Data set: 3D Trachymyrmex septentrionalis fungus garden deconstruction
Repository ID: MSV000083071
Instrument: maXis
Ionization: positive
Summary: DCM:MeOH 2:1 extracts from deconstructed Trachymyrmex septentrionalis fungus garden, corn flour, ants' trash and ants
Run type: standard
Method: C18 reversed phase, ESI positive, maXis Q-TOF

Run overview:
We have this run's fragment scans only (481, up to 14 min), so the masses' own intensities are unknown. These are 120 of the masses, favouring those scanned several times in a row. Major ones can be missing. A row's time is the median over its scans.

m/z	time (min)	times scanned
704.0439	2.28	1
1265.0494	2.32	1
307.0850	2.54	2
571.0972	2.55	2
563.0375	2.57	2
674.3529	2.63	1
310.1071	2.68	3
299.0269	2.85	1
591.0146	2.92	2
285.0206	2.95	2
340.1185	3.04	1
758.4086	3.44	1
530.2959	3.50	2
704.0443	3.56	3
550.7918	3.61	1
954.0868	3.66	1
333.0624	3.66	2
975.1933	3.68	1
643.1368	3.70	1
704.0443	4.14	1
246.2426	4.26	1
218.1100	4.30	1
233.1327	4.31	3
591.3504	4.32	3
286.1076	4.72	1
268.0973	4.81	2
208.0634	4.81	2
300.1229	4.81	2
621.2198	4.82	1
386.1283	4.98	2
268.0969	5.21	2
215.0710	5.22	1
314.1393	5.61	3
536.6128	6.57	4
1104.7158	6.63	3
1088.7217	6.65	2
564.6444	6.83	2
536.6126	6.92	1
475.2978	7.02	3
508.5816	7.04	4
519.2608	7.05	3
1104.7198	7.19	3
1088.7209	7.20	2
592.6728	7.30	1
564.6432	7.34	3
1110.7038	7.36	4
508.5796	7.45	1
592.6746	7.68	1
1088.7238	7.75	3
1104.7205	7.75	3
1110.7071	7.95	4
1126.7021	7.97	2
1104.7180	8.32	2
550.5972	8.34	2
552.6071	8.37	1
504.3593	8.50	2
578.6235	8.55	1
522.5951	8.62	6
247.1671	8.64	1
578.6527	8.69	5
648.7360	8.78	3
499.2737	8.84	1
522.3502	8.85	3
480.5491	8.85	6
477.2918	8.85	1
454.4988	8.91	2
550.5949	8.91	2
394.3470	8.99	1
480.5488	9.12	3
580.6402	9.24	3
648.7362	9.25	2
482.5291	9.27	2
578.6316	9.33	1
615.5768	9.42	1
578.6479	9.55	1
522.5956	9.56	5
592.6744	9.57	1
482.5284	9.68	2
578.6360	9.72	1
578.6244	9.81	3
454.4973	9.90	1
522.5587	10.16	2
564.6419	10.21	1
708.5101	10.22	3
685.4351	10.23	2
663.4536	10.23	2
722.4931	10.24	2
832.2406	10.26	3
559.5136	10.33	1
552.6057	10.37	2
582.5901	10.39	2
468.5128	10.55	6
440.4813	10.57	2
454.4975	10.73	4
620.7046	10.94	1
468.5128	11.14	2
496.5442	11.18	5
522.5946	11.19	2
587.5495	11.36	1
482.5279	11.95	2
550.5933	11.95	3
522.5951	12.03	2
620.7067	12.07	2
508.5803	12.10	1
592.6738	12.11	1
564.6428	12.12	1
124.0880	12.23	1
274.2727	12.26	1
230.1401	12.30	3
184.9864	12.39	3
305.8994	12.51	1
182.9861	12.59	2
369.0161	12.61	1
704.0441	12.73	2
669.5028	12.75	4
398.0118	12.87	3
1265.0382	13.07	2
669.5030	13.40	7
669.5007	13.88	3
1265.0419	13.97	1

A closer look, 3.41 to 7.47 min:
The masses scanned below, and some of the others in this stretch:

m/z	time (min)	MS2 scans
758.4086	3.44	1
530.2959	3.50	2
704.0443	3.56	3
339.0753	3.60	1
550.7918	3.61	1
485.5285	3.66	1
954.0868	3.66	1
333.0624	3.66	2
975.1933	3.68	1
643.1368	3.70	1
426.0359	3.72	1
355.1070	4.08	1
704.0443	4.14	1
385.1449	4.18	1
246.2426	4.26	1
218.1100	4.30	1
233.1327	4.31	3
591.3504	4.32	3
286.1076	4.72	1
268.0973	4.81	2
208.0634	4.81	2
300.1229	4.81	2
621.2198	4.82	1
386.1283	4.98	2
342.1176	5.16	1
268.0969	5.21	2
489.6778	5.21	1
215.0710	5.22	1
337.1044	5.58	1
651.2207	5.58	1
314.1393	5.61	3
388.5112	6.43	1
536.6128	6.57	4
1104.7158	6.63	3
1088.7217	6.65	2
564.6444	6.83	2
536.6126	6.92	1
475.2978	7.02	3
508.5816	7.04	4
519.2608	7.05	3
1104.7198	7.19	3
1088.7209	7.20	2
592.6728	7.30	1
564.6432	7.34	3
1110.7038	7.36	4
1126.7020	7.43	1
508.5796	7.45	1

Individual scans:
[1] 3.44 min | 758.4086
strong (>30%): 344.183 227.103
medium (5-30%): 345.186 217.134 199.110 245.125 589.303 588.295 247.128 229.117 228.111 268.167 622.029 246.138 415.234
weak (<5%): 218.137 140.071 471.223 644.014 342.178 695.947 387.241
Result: Likely formula C37H55N7O10 ([M+H]+, ion C37H56N7O10+).
Structure candidates for C37H55N7O10 [M+H]+, most likely first:
- 0.22 CC(NC(=O)C(N)C(C)C)C(=O)N1CCCC1C(=O)NC(Cc1ccccc1)C(=O)N1CCCC1C(=O)NC(CCC(=O)O)C(=O)NC(C(=O)O)C(C)C (in silico)
- 0.78 not listed
Fragment ions:
- m/z 140.071 C7H10NO2+
- m/z 199.110 C9H15N2O3+
- m/z 217.134 C13H17N2O+
- m/z 227.103 C10H15N2O4+
- m/z 228.111 C8H14N5O3+
- m/z 245.125 C9H17N4O4+
- m/z 268.167 C13H22N3O3+

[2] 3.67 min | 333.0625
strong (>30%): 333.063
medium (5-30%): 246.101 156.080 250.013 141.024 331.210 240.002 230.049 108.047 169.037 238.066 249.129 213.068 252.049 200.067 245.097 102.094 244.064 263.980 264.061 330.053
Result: The ion is C12H14N4NaO4S+. Class: Benzene and substituted derivatives. Another ion of the same compound would help confirm this.
Fragment ions:
- m/z 141.024 C4H5N4S+
- m/z 156.080 C11H10N+
- m/z 200.067 C7H10N3O4+
- m/z 230.049 C9H12NO4S+
- m/z 238.066 C10H12N3O2S+
- m/z 244.064 C10H14NO4S+
- m/z 250.013 C7H7N4NaO3S+•
- m/z 333.063 C12H14N4NaO4S+ (precursor)

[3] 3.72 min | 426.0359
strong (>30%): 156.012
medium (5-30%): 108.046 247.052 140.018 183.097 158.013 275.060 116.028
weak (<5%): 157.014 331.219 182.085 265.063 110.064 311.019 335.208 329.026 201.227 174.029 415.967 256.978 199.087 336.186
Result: Likely formula C15H15N5O4S3 ([M+H]+, ion C15H16N5O4S3+).
Structure candidates for C15H15N5O4S3 [M+H]+, most likely first:
- 0.23 Cc1nnc(NS(=O)(=O)c2ccc(NS(=O)(=O)c3ccc(N)cc3)cc2)s1 (in silico)
- 0.77 not listed
Fragment ions:
- m/z 116.028 C3H6N3S+
- m/z 140.018 C6H6NOS+
- m/z 156.012 C6H6NO2S+
- m/z 247.052 C7H11N4O4S+
- m/z 275.060 C12H11N4O2S+

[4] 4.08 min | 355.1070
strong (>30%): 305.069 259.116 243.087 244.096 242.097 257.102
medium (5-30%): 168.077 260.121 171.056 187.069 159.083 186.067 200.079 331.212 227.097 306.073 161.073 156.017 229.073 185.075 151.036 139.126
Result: Likely formula C14H18N4O5S ([M+H]+, ion C14H19N4O5S+). This scan alone may not settle the call.
Fragment ions:
- m/z 151.036 C3H7N2O5+
- m/z 156.017 C5H4N2O4+•
- m/z 168.077 C7H10N3O2+
- m/z 185.075 C8H13N2OS+
- m/z 186.067 C10H8N3O+
- m/z 200.079 C8H12N2O4+•
- m/z 227.097 C9H15N4OS+
- m/z 229.073 C11H9N4O2+
- m/z 242.097 C10H16N3O2S+
- m/z 243.087 C9H13N3O5+•
- m/z 244.096 C12H12N4O2+•
- m/z 257.102 C10H15N3O5+•
- m/z 259.116 C10H17N3O5+•

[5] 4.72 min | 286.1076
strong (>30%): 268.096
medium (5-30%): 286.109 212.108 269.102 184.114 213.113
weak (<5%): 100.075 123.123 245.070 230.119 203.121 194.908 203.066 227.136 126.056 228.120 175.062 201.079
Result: [M+H]+ of C16H15NO4, probably Coumarin 343, O=C(O)c1cc2cc3c4c(c2oc1=O)CCCN4CCC3.
Structure candidates for C16H15NO4 [M+H]+, most likely first:
- 0.81 Coumarin 343, O=C(O)c1cc2cc3c4c(c2oc1=O)CCCN4CCC3
- 0.19 not listed
Fragment ions:
- m/z 212.108 C14H14NO+
- m/z 268.096 C16H14NO3+
- m/z 286.109 C16H16NO4+ (precursor)

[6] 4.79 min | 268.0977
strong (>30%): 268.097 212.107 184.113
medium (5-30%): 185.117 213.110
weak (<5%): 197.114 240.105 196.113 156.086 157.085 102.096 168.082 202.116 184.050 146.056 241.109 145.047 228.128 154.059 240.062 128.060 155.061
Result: Tentative composition C16H14NO3+. Another ion of the same compound would help confirm this.
Fragment ions:
- m/z 184.113 C13H14N+
- m/z 212.107 C14H14NO+
- m/z 268.097 C16H14NO3+ (precursor)

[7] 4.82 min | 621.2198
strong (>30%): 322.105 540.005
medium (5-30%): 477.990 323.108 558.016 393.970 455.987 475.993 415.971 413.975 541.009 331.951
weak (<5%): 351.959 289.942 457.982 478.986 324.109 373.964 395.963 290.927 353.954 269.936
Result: The ion is C34H34N2NaO8+. Another ion of the same compound would help confirm this.

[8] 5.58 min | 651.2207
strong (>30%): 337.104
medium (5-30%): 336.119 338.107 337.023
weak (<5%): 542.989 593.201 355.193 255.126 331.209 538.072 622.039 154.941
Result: The ion is C36H36NaO10+. This scan alone may not settle the call.
Fragment ions:
- m/z 336.119 C15H21NaO7+•

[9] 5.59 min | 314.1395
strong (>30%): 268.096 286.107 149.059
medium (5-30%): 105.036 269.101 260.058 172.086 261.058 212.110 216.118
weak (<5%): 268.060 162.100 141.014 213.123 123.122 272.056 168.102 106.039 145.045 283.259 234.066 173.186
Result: Likely formula C18H19NO4 ([M+H]+, ion C18H20NO4+). This scan alone may not settle the call.
Structure candidates for C18H19NO4 [M+H]+, most likely first:
- 0.43 Coumarin 314, CCOC(=O)c1cc2cc3c4c(c2oc1=O)CCCN4CCC3
- 0.04 ethyl N-benzoyl-tyrosinate, CCOC(=O)C(Cc1ccc(O)cc1)NC(=O)c1ccccc1
- 0.03 ethyl 2-benzamido-2-(2,6-dimethylpyran-4-ylidene)acetate, CCOC(=O)C(NC(=O)c1ccccc1)=C1C=C(C)OC(C)=C1
- 0.50 not listed
Fragment ions:
- m/z 149.059 C9H9O2+
- m/z 268.096 C16H14NO3+
- m/z 286.107 C16H16NO4+

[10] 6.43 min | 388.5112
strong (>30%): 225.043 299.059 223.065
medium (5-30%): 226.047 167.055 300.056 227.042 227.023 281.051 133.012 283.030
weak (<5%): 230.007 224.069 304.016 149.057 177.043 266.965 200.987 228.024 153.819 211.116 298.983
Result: Likely siloxane background ion.

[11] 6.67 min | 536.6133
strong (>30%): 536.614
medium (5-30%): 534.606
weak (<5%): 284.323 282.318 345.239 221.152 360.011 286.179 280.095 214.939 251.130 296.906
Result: Tentative composition C37H78N+.

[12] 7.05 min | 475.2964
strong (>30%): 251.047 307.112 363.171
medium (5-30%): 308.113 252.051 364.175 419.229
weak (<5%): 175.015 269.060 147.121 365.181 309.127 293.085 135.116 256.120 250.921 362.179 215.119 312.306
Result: Likely formula C28H43O4P ([M+H]+, ion C28H44O4P+). Class: Organic phosphoric acids and derivatives.
Fragment ions:
- m/z 251.047 C12H12O4P+
- m/z 307.112 C16H20O4P+
- m/z 363.171 C20H28O4P+

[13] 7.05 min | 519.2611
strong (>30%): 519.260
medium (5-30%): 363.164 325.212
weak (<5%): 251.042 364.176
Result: Comes out with scan 12, and together they fit one molecule, C28H43O4P, as [M+H]+ there and [M+2Na-H]+ here. Without that clue: Tentative composition C24H40N4NaO5S+. Another ion of the same compound would help confirm this.
Fragment ions:
- m/z 364.176 C23H26NOS+
- m/z 519.260 C24H40N4NaO5S+ (precursor)

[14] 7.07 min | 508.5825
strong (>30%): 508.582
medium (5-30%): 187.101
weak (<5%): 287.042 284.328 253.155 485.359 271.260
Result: Tentative composition C35H74N+. This scan alone may not settle the call.

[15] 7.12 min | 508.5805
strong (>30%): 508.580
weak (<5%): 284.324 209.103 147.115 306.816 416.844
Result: Tentative composition C35H74N+.

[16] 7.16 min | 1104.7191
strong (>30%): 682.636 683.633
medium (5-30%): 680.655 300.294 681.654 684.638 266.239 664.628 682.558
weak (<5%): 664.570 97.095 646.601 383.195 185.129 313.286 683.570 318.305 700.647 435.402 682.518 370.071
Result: Tentatively MIPC-D (C24), CCCCCCCCCCCCCCCCCCCCCC(O)C(O)C(=O)NC(COP(=O)(O)OC1C(O)C(O)C(O)C(O)C1OC1OC(CO)C(O)C(O)C1O)C(O)C(O)CCCCCCCCCCCCCC or a related isomer (C54H106NO19P, [M+H]+).
Structure candidates for C54H106NO19P [M+H]+, most likely first:
- 0.16 MIPC-D (C24), CCCCCCCCCCCCCCCCCCCCCC(O)C(O)C(=O)NC(COP(=O)(O)OC1C(O)C(O)C(O)C(O)C1OC1OC(CO)C(O)C(O)C1O)C(O)C(O)CCCCCCCCCCCCCC
- 0.84 not listed
Fragment ions:
- m/z 646.601 C38H80NO6+
- m/z 664.570 C37H79NO6P+
- m/z 664.628 C42H82NO4+
- m/z 680.655 C43H86NO4+
- m/z 682.558 C40H77NO5P+
- m/z 682.636 C42H84NO5+

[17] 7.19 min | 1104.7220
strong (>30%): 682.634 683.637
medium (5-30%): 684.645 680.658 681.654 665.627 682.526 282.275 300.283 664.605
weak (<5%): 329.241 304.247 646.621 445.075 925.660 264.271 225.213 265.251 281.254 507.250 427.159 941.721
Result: Tentatively MIPC-D (C24), CCCCCCCCCCCCCCCCCCCCCC(O)C(O)C(=O)NC(COP(=O)(O)OC1C(O)C(O)C(O)C(O)C1OC1OC(CO)C(O)C(O)C1O)C(O)C(O)CCCCCCCCCCCCCC or a related isomer (C54H106NO19P, [M+H]+).
Structure candidates for C54H106NO19P [M+H]+, most likely first:
- 0.16 MIPC-D (C24), CCCCCCCCCCCCCCCCCCCCCC(O)C(O)C(=O)NC(COP(=O)(O)OC1C(O)C(O)C(O)C(O)C1OC1OC(CO)C(O)C(O)C1O)C(O)C(O)CCCCCCCCCCCCCC
- 0.84 not listed
Fragment ions:
- m/z 304.247 C16H34NO4+
- m/z 664.605 C38H83NO5P+
- m/z 680.658 C43H86NO4+
- m/z 682.526 C39H72NO8+
- m/z 682.634 C42H84NO5+
- m/z 684.645 C42H87NO3P+

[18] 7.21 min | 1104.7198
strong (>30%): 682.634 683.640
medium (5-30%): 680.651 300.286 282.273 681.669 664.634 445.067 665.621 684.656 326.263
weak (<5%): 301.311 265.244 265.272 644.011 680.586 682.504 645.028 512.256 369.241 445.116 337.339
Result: Tentatively MIPC-D (C24), CCCCCCCCCCCCCCCCCCCCCC(O)C(O)C(=O)NC(COP(=O)(O)OC1C(O)C(O)C(O)C(O)C1OC1OC(CO)C(O)C(O)C1O)C(O)C(O)CCCCCCCCCCCCCC or a related isomer (C54H106NO19P, [M+H]+).
Structure candidates for C54H106NO19P [M+H]+, most likely first:
- 0.16 MIPC-D (C24), CCCCCCCCCCCCCCCCCCCCCC(O)C(O)C(=O)NC(COP(=O)(O)OC1C(O)C(O)C(O)C(O)C1OC1OC(CO)C(O)C(O)C1O)C(O)C(O)CCCCCCCCCCCCCC
- 0.84 not listed
Fragment ions:
- m/z 301.311 C19H41O2+
- m/z 682.634 C42H84NO5+

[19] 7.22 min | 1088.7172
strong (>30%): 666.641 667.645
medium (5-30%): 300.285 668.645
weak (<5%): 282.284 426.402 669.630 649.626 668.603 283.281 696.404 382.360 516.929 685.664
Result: Tentative composition C54H107NO18P+. Class: Sphingolipids.
Structure candidates for C54H106NO18P [M+H]+, most likely first:
- 0.16 MIPC t18:0/24:0, CCCCCCCCCCCCCCCCCCCCCCC(O)C(=O)NC(COP(=O)(O)OC1C(O)C(O)C(O)C(O)C1OC1OC(CO)C(O)C(O)C1O)C(O)C(O)CCCCCCCCCCCCCC
- 0.84 not listed
Fragment ions:
- m/z 666.641 C42H84NO4+

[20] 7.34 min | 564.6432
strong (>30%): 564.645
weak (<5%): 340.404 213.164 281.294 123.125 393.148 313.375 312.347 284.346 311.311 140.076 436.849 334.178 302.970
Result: Tentative composition C39H82N+. This scan alone may not settle the call.

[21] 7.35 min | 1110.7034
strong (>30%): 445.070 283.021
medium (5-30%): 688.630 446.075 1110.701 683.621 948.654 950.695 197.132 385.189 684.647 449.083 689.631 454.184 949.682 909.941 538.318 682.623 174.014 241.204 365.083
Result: Tentative composition C54H106NNaO18P+. This scan alone may not settle the call.

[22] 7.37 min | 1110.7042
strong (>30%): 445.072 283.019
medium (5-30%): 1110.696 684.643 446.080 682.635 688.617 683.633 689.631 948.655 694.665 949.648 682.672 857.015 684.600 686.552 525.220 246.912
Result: Tentative composition C54H106NNaO18P+. This scan alone may not settle the call.
Fragment ions:
- m/z 283.019 C6H13NaO9P+
- m/z 682.635 C42H84NO5+
- m/z 682.672 C43H88NO4+
- m/z 684.643 C42H87NO3P+
- m/z 948.655 C48H96NNaO13P+
- m/z 1110.696 C54H106NNaO18P+ (precursor)

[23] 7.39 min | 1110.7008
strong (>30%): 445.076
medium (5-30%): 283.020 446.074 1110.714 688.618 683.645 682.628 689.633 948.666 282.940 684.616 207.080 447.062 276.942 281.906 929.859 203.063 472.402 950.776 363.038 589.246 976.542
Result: Tentative composition C54H106NNaO18P+. Class: Sphingolipids. This scan alone may not settle the call.
Fragment ions:
- m/z 283.020 C6H13NaO9P+
- m/z 472.402 C27H54NO5+
- m/z 684.616 C41H82NO6+
- m/z 1110.714 C54H106NNaO18P+ (precursor)

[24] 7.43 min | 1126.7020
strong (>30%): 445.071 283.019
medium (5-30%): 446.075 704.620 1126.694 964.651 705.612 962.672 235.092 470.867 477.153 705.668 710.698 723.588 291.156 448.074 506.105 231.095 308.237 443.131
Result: Tentative composition C54H106NNaO19P+.
Structure candidates for C54H106NO19P [M+Na]+, most likely first:
- 0.11 MIPC-D (C24), CCCCCCCCCCCCCCCCCCCCCC(O)C(O)C(=O)NC(COP(=O)(O)OC1C(O)C(O)C(O)C(O)C1OC1OC(CO)C(O)C(O)C1O)C(O)C(O)CCCCCCCCCCCCCC
- 0.89 not listed
Fragment ions:
- m/z 283.019 C6H13NaO9P+
- m/z 291.156 C15H24NaO4+
- m/z 1126.694 C54H106NNaO19P+ (precursor)

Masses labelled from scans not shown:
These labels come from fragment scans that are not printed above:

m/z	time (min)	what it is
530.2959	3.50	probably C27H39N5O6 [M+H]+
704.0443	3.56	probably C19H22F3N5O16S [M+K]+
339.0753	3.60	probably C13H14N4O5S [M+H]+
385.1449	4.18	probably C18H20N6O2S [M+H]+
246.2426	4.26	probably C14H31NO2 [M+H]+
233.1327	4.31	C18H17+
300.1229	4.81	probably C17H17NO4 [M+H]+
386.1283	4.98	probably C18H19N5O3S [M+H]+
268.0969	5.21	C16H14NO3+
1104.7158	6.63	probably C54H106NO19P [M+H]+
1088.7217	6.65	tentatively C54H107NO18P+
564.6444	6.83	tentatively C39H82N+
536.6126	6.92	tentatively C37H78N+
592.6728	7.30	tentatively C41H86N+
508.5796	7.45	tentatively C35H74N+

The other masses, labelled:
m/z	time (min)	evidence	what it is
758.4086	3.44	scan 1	probably C37H55N7O10 [M+H]+
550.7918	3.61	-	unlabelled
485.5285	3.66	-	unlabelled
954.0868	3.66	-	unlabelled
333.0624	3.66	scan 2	probably C12H14N4NaO4S+
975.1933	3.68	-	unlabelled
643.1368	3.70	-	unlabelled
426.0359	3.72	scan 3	probably C15H15N5O4S3 [M+H]+
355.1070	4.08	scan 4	probably C14H18N4O5S [M+H]+
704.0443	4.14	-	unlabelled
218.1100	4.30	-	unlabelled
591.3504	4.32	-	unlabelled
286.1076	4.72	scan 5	likely Coumarin 343, C16H15NO4 [M+H]+, usually a lab contaminant
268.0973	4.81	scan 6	tentatively C16H14NO3+
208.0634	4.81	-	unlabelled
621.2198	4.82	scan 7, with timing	probably [2M+Na]+ of the molecule that gives 300.1229 (C17H17NO4)
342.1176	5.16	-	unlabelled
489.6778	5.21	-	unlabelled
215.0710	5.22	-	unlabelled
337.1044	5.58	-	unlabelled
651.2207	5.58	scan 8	probably C36H36NaO10+
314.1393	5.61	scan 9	probably C18H19NO4 [M+H]+
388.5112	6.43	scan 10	probably a siloxane background ion
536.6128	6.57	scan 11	tentatively C37H78N+
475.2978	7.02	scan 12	probably C28H43O4P [M+H]+
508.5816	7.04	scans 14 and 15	tentatively C35H74N+
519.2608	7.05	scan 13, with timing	tentatively C24H40N4NaO5S+, though it may just be [M+2Na-H]+ of the molecule that gives 475.2978 (C28H43O4P)
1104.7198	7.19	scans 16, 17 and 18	tentatively MIPC-D (C24) or an isomer, C54H106NO19P [M+H]+
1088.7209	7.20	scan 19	tentatively C54H107NO18P+
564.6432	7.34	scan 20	tentatively C39H82N+
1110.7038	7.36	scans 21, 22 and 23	tentatively C54H106NNaO18P+
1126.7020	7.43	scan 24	tentatively C54H106NNaO19P+

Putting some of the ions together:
- At 4.81 min, 2 masses probably come from one molecule, C17H17NO4: 300.1229 [M+H]+ and 621.2198 [2M+Na]+.